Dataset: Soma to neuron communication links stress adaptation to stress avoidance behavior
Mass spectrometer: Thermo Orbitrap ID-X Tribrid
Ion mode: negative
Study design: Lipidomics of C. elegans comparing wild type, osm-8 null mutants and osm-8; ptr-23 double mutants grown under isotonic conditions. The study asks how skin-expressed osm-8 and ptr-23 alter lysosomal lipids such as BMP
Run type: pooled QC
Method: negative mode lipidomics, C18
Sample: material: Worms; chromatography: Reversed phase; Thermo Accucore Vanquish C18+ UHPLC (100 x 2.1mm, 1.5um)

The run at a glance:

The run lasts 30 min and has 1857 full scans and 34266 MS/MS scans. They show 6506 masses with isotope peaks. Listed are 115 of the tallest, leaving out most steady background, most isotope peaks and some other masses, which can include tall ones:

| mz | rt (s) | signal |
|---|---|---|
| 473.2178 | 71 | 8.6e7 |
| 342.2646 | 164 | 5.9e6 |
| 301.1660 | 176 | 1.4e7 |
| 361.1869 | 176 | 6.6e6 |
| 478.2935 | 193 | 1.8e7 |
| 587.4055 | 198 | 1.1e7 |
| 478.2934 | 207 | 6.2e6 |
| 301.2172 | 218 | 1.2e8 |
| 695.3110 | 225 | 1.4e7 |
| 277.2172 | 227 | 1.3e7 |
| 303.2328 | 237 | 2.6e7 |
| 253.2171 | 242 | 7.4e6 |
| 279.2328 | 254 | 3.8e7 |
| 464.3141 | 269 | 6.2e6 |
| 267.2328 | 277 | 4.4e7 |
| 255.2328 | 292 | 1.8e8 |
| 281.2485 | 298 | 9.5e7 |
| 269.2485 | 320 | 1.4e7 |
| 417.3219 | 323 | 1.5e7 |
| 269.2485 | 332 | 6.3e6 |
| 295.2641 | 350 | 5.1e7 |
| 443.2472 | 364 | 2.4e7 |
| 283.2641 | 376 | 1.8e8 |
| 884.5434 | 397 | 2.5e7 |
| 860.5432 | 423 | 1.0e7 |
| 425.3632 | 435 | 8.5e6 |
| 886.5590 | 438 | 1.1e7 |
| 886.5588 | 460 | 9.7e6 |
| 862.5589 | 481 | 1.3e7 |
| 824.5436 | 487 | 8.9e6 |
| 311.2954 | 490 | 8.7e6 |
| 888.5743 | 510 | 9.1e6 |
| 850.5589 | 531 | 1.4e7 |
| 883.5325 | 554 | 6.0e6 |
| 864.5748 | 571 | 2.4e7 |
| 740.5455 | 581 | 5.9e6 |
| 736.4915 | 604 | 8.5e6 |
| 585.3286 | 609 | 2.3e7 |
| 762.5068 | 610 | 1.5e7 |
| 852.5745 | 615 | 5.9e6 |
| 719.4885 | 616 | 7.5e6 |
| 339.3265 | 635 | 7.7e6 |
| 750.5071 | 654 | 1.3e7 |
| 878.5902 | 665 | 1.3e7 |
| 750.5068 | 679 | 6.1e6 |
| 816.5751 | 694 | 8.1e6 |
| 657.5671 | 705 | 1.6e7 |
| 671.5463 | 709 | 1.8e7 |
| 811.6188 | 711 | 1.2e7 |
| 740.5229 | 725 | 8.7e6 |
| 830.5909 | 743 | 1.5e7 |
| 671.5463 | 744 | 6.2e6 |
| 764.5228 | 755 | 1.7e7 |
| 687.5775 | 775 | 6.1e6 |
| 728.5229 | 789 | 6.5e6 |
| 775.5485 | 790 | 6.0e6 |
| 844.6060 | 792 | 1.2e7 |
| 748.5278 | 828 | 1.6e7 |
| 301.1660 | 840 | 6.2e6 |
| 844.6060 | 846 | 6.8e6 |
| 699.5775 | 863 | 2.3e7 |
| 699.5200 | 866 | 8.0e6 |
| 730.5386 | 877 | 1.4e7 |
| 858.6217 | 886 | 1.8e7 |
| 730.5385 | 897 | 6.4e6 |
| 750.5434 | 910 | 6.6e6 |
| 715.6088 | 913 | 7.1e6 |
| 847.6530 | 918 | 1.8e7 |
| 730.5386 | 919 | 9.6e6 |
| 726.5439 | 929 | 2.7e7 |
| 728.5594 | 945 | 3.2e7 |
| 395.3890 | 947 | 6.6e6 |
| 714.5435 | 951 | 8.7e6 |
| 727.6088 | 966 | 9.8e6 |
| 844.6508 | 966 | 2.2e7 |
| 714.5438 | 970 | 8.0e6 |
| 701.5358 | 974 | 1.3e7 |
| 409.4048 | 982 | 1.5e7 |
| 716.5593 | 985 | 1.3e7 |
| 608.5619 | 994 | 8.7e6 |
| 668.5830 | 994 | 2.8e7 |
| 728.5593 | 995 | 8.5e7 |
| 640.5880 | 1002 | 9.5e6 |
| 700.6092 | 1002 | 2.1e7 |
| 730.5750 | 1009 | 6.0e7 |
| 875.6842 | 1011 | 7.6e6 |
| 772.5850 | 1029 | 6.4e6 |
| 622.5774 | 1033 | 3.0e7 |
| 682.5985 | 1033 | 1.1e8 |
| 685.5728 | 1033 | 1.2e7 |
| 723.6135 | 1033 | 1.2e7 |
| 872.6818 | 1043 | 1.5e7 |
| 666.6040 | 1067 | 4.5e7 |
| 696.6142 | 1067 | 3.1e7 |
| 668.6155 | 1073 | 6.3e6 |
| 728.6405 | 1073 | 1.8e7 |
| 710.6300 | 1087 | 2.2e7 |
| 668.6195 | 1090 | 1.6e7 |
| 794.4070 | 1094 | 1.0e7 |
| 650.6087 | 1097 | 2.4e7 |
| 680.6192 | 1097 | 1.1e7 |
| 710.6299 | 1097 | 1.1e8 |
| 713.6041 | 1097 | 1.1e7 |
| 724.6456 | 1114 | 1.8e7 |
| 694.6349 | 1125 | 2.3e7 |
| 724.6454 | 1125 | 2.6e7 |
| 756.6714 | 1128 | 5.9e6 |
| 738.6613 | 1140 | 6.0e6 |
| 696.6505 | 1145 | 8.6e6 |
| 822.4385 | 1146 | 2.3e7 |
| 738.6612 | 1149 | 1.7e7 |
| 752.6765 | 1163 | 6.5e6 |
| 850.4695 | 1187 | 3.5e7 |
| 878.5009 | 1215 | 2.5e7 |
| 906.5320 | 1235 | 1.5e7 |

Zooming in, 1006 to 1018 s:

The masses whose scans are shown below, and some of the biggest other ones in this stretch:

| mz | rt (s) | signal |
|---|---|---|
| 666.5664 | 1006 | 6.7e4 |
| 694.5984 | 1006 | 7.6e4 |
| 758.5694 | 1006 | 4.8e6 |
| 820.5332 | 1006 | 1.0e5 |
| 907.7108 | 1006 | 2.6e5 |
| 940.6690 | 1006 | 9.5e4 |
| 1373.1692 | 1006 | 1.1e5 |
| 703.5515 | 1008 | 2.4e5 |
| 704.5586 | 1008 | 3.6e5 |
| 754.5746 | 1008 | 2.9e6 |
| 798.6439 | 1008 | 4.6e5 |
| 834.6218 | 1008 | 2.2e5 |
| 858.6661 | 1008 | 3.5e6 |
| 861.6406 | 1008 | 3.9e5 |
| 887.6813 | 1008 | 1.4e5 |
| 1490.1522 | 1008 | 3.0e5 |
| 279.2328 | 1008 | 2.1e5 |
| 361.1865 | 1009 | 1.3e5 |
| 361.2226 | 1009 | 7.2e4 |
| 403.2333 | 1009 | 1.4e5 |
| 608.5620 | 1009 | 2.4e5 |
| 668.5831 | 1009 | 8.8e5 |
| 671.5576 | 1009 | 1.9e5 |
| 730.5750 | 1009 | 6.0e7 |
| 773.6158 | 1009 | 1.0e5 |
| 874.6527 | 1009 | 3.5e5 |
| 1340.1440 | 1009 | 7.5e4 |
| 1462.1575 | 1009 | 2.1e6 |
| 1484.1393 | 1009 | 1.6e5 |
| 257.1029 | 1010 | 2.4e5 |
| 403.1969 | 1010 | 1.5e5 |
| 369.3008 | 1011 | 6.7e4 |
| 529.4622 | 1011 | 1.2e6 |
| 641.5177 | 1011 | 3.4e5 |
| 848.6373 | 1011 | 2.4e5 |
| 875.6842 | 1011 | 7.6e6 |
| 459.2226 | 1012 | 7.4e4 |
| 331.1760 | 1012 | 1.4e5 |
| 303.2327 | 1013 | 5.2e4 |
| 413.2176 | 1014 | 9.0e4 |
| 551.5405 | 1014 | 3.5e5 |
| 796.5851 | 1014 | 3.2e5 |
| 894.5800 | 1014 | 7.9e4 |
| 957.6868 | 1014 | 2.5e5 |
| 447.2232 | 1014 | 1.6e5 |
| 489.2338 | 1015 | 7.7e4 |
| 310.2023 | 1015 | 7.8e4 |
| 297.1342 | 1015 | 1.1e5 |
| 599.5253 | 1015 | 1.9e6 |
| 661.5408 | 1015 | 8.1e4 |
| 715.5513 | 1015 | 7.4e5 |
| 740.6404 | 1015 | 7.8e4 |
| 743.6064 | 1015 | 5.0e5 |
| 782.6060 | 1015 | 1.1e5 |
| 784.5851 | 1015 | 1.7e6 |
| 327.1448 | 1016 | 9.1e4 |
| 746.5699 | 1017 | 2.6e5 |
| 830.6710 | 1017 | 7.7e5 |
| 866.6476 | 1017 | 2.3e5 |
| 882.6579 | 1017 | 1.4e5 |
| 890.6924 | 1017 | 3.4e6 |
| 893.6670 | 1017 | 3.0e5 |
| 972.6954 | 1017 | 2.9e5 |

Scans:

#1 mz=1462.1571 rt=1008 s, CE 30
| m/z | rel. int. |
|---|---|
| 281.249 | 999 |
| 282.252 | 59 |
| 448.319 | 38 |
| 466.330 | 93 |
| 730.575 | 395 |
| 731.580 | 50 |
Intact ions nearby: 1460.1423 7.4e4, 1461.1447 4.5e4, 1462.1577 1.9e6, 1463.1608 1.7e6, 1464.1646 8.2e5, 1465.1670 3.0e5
Ion formula C82H163N2O14P2-; adduct and structure open. (p = 0.98). Likely class: Glycerophospholipids. This ion alone may not settle the call.
Fragment ions: 466.330 C23H49NO6P-; 281.249 C18H33O2-

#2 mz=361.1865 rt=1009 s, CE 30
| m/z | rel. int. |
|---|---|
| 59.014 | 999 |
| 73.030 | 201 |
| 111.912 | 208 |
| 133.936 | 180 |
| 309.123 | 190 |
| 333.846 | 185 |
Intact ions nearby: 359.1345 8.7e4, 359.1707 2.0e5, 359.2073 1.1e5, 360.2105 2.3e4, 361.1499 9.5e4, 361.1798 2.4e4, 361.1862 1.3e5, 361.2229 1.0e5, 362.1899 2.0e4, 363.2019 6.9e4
Ion formula C17H29O8-; adduct and structure open. (p = 0.93).
Fragment ions: 73.030 C3H5O2-; 59.014 C2H3O2-

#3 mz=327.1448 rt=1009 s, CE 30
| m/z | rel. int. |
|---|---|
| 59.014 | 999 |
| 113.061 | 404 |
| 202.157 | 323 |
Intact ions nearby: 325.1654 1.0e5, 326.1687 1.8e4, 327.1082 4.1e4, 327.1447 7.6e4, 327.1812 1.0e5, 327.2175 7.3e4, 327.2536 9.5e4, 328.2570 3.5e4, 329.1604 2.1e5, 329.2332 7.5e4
Ion formula C16H23O7-; adduct and structure open. (p = 0.92).
Fragment ions: 113.061 C6H9O2-; 59.014 C2H3O2-

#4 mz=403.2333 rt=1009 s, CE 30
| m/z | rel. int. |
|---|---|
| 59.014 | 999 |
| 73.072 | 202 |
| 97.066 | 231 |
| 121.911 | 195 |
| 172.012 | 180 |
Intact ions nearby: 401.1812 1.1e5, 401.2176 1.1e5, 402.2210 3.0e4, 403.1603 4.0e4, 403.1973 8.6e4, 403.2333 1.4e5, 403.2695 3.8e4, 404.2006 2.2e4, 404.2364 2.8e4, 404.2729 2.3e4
Ion formula C20H35O8-; adduct and structure open. (p = 0.98).
Fragment ions: 97.066 C6H9O-; 59.014 C2H3O2-

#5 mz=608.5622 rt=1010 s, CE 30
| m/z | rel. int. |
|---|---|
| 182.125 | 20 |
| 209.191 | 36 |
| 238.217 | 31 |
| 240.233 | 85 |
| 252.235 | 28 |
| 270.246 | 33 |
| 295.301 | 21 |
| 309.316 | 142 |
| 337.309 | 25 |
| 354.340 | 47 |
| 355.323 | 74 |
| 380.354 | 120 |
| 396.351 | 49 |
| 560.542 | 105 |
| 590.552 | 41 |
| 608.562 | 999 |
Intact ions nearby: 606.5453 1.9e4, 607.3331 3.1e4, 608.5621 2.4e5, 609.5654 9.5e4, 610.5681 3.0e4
Ion formula C38H74NO4-; adduct and structure open. (p = 1.00).
Fragment ions: 608.562 C38H74NO4- (precursor); 590.552 C38H72NO3- (loss of H2O); 560.542 C37H70NO2- (loss of CH4O2); 380.354 C24H46NO2-; 309.316 C21H41O-; 295.301 C20H39O-; 240.233 C15H30NO-; 238.217 C15H28NO-; 209.191 C14H25O-

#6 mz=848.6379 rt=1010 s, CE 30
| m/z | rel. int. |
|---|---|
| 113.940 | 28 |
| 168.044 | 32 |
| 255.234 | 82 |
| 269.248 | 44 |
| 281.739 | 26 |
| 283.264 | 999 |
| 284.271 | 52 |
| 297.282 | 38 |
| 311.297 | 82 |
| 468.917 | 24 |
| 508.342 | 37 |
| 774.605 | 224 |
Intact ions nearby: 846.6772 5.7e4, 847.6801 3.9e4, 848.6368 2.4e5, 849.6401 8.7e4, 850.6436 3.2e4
Fragments are those of a phosphatidylcholine. Mass fits PC 18:0_18:0, C44H88NO8P, as [M+CH3COO]-.
Fragment ions: 283.264 C18H35O2-; 269.248 C17H33O2-

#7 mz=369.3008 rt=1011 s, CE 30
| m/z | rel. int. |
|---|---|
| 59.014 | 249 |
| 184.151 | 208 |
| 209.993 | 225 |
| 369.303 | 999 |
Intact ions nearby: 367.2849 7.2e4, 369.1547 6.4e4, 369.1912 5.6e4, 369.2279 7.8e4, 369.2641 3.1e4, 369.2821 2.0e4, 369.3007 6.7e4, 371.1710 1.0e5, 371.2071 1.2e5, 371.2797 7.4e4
Ion formula C22H41O4-; adduct and structure open. The spectrum may be mixed.

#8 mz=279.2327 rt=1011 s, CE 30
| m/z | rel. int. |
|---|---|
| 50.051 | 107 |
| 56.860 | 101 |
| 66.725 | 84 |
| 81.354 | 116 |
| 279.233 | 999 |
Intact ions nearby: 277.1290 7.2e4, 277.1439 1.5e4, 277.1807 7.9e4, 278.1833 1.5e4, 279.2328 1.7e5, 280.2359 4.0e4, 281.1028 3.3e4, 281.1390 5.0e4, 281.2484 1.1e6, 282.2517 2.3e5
Tentative composition C18H31O2-. This scan alone may not settle the call.

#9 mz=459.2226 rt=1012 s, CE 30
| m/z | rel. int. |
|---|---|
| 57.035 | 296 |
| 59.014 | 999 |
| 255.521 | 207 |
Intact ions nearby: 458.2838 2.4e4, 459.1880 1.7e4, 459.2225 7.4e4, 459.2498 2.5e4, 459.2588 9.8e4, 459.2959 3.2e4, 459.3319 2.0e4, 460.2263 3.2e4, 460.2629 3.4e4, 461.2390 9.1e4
Tentative composition C22H35O10-. This ion alone may not settle the call. (p = 0.75) The spectrum may be mixed.
Fragment ions: 59.014 C2H3O2-; 57.035 C3H5O-

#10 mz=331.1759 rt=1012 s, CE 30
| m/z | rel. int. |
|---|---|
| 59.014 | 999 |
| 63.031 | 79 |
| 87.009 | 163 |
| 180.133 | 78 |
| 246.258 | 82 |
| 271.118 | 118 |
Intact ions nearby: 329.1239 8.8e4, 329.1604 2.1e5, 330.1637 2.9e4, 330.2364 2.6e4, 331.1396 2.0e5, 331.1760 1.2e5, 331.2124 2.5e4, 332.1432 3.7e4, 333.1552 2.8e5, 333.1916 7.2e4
Ion formula C16H27O7-; adduct and structure open. (p = 0.98).
Fragment ions: 271.118 C13H19O6- (loss of C3H8O); 87.009 C3H3O3-; 59.014 C2H3O2-

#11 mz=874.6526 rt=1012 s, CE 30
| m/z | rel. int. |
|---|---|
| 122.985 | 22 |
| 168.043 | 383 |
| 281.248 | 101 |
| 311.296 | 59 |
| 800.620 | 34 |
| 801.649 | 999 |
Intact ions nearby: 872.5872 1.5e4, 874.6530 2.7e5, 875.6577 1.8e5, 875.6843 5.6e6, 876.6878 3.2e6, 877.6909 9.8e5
Ion formula C48H93NO10P-; adduct and structure open.

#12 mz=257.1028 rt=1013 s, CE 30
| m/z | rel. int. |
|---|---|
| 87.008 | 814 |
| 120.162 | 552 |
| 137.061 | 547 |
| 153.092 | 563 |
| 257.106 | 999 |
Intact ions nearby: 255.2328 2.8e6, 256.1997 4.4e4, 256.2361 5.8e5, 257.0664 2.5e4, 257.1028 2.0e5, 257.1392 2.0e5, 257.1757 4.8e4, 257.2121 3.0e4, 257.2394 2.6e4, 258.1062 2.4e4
Ion formula C12H17O6-; adduct and structure open. (p = 0.98).
Fragment ions: 257.106 C12H17O6- (precursor); 153.092 C9H13O2- (loss of C3H4O4); 137.061 C8H9O2- (loss of C4H8O4); 87.008 C3H3O3- (loss of C9H14O3)

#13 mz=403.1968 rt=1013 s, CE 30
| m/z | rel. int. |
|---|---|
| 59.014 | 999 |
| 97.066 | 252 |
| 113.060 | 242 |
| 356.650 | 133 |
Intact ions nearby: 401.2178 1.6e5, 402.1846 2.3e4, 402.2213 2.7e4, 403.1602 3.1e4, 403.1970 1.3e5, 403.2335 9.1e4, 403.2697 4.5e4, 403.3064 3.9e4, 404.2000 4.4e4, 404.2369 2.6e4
Ion formula C19H31O9-; adduct and structure open. (p = 0.99).
Fragment ions: 113.060 C6H9O2-; 97.066 C6H9O-; 59.014 C2H3O2-

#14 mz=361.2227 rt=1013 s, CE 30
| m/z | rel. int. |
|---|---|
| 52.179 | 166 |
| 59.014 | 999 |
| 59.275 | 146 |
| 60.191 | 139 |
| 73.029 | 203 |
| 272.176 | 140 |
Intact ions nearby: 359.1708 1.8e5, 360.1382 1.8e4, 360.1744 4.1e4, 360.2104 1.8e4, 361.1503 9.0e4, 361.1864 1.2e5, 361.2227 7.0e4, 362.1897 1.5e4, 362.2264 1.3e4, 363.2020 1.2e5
Ion formula C18H33O7-; adduct and structure open. (p = 0.90) The spectrum may be mixed.
Fragment ions: 73.029 C3H5O2-; 59.014 C2H3O2-

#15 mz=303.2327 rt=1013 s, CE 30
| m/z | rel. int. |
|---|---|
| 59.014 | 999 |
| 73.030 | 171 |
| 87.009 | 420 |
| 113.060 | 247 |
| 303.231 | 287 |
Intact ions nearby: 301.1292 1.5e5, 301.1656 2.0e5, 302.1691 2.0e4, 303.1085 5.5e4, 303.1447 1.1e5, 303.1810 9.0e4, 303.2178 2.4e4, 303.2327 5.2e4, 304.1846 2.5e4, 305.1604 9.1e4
Tentative composition C20H31O2-. Possibly formed in the source. (p = 0.89) The spectrum may be mixed.
Fragment ions: 303.231 C20H31O2- (precursor); 113.060 C6H9O2- (loss of C14H22); 73.030 C3H5O2-; 59.014 C2H3O2-

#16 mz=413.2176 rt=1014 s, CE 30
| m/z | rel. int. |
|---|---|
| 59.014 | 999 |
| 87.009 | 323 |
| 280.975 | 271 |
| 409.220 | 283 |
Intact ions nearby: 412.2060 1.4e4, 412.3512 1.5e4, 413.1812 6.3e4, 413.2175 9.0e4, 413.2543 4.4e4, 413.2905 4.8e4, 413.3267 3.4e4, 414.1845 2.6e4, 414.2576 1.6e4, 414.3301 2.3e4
Tentative composition C21H33O8-. (p = 0.72) The spectrum may be mixed.
Fragment ions: 87.009 C3H3O3-; 59.014 C2H3O2-

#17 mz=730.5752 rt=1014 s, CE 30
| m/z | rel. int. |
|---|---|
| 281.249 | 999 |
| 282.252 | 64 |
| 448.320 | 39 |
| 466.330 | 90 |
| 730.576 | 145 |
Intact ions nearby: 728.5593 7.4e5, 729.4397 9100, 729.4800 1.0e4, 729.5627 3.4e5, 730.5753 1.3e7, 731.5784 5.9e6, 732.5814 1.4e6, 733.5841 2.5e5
Ion C41H81NO7P-, likely [M-H]- of C41H82NO7P; structure open. (p = 0.99). Likely class: Glycerophospholipids.
Fragment ions: 730.576 C41H81NO7P- (precursor); 466.330 C23H49NO6P-; 281.249 C18H33O2-

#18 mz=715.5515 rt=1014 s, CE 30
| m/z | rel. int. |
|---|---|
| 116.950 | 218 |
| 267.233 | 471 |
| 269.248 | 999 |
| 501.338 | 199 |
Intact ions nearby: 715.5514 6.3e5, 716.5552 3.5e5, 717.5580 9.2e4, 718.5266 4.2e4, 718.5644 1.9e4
Tentative composition C44H75O7-. (p = 0.52).
Fragment ions: 269.248 C17H33O2-; 267.233 C17H31O2-

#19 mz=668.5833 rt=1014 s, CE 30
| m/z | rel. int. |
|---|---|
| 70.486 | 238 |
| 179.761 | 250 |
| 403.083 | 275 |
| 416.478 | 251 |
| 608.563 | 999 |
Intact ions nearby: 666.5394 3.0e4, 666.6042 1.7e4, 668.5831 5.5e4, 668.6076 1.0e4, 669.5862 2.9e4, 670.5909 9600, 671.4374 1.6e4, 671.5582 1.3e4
Tentative composition C40H78NO6-.

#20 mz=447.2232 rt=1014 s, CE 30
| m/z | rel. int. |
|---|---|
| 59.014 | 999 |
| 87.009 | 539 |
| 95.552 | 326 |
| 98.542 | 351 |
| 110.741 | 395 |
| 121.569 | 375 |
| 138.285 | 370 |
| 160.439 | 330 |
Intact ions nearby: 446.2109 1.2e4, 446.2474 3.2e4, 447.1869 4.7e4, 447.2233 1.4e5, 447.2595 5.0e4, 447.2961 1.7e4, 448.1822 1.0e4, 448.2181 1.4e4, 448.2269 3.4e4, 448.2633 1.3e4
Tentative composition C21H35O10-. Some main peaks are unassigned, so the spectrum may be mixed.

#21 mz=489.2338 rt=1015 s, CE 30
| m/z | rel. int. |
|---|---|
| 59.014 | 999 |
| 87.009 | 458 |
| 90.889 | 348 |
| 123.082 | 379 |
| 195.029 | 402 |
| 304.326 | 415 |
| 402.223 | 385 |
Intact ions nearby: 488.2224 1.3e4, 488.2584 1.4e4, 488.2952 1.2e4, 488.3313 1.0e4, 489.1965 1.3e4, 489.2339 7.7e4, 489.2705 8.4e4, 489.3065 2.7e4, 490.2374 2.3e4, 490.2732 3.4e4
Tentative composition C23H37O11-. This ion alone may not settle the call. (p = 0.71) The spectrum may be mixed.
Fragment ions: 123.082 C8H11O-; 87.009 C3H3O3-; 59.014 C2H3O2-

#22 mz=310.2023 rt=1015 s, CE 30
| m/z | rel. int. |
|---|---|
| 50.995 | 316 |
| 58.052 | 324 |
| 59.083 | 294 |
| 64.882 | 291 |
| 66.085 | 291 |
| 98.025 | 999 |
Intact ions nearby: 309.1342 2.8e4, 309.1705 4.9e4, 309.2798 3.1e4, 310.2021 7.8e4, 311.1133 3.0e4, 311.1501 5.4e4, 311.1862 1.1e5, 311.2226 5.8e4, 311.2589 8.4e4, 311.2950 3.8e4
Tentative composition C17H28NO4-. This scan alone may not settle the call. Some main peaks are unassigned, so the spectrum may be mixed.

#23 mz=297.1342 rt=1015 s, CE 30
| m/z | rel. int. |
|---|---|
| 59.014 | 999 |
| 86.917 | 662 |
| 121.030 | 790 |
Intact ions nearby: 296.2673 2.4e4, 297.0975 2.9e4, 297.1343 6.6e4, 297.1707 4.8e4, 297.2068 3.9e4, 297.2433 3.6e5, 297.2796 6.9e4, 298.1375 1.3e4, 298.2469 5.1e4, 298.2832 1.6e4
Tentative composition C15H21O6-. (p = 0.72) The spectrum may be mixed.
Fragment ions: 121.030 C7H5O2- (loss of C8H16O4); 59.014 C2H3O2-

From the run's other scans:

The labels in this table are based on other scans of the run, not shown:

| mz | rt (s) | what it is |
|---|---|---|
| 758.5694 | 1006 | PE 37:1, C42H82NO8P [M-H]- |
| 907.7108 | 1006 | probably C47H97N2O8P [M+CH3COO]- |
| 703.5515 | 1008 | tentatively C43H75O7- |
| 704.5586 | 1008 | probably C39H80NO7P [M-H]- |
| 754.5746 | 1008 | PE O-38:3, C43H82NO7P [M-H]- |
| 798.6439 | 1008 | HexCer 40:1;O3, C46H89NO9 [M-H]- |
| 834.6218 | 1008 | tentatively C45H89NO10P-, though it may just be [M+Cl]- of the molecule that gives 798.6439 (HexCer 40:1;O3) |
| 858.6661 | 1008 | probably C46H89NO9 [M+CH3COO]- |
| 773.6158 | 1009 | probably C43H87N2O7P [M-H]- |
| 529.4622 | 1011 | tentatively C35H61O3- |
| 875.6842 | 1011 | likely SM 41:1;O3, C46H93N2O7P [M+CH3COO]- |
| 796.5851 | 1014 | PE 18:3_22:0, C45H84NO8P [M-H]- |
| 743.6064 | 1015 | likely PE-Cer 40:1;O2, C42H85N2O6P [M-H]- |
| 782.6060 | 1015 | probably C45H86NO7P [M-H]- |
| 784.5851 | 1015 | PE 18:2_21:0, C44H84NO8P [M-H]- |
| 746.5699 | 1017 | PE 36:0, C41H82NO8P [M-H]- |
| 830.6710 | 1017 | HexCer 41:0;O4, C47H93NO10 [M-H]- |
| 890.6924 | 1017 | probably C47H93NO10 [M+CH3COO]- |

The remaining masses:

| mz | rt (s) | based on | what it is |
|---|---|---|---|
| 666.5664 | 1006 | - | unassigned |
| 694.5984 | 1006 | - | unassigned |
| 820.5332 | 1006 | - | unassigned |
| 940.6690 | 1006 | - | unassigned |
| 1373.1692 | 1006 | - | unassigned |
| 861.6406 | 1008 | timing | probably [M+NO3]- of the molecule that gives 798.6439 (HexCer 40:1;O3) |
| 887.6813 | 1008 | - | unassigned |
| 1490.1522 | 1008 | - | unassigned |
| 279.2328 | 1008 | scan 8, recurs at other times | tentatively C18H31O2- (perhaps background, or a peak's tail) |
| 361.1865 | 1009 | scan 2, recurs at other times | C17H29O8- (perhaps background, or a peak's tail) |
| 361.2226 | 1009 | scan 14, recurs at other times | C18H33O7- (the spectrum may be mixed) (perhaps background, or a peak's tail) |
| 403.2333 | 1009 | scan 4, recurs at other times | C20H35O8- (perhaps background, or a peak's tail) |
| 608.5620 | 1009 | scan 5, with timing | probably [M-H]- of the molecule that gives 668.5831 (tentatively C38H75NO4) |
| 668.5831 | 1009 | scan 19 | tentatively C40H78NO6-, which with 608.5620 and 671.5576 fits [M+CH3COO]- of C38H75NO4 |
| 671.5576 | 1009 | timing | probably [M+NO3]- of the molecule that gives 668.5831 (tentatively C38H75NO4) |
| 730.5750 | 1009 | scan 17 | probably C41H82NO7P [M-H]- |
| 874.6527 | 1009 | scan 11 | probably C48H93NO10P- |
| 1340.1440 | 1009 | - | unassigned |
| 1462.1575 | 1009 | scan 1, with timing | probably [2M-H]- of the molecule that gives 730.5750 (C41H82NO7P) |
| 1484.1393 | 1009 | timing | probably [2M+Na-2H]- of the molecule that gives 730.5750 (C41H82NO7P) |
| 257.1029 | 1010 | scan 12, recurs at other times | C12H17O6- (perhaps background, or a peak's tail) |
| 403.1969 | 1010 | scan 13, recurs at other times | C19H31O9- (perhaps background, or a peak's tail) |
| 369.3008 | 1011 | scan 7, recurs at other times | probably C22H41O4- (the spectrum may be mixed) (perhaps background, or a peak's tail) |
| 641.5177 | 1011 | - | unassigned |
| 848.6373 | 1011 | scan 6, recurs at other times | PC 18:0_18:0, C44H88NO8P [M+CH3COO]- (perhaps background, or a peak's tail) |
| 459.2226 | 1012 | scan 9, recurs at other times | tentatively C22H35O10- (the spectrum may be mixed) (perhaps background, or a peak's tail) |
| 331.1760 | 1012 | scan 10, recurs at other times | C16H27O7- (perhaps background, or a peak's tail) |
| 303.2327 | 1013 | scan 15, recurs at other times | tentatively C20H31O2- (the spectrum may be mixed) (perhaps background, or a peak's tail) |
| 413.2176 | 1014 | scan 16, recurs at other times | tentatively C21H33O8- (the spectrum may be mixed) (perhaps background, or a peak's tail) |
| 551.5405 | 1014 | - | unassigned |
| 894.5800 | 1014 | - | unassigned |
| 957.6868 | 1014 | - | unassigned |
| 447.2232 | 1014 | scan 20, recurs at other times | tentatively C21H35O10- (the spectrum may be mixed) (perhaps background, or a peak's tail) |
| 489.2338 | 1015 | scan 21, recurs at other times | tentatively C23H37O11- (the spectrum may be mixed) (perhaps background, or a peak's tail) |
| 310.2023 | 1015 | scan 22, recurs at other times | tentatively C17H28NO4- (the spectrum may be mixed) (perhaps background, or a peak's tail) |
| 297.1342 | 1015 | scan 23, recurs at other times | tentatively C15H21O6- (the spectrum may be mixed) (perhaps background, or a peak's tail) |
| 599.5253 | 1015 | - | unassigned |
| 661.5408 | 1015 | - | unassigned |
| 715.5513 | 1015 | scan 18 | tentatively C44H75O7- |
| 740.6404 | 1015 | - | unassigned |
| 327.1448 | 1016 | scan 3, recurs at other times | C16H23O7- (perhaps background, or a peak's tail) |
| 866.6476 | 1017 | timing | probably [M+Cl]- of the molecule that gives 830.6710 (HexCer 41:0;O4) |
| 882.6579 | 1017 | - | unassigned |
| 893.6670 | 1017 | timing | probably [M+NO3]- of the molecule that gives 830.6710 (HexCer 41:0;O4) |
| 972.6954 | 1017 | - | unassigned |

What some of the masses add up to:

- At 1008 s, 2 masses probably come from one molecule, HexCer 40:1;O3 (C46H89NO9): 798.6439 [M-H]- and 861.6406 [M+NO3]-.
- At 1009 s, 3 masses probably come from one molecule, C41H82NO7P: 730.5750 [M-H]-, 1462.1575 [2M-H]- and 1484.1393 [2M+Na-2H]-.
- At 1009 s, 3 masses probably come from one molecule, C38H75NO4: 668.5831 [M+CH3COO]-, 608.5620 [M-H]- and 671.5576 [M+NO3]-.
- At 1017 s, 3 masses probably come from one molecule, HexCer 41:0;O4 (C47H93NO10): 830.6710 [M-H]-, 866.6476 [M+Cl]- and 893.6670 [M+NO3]-.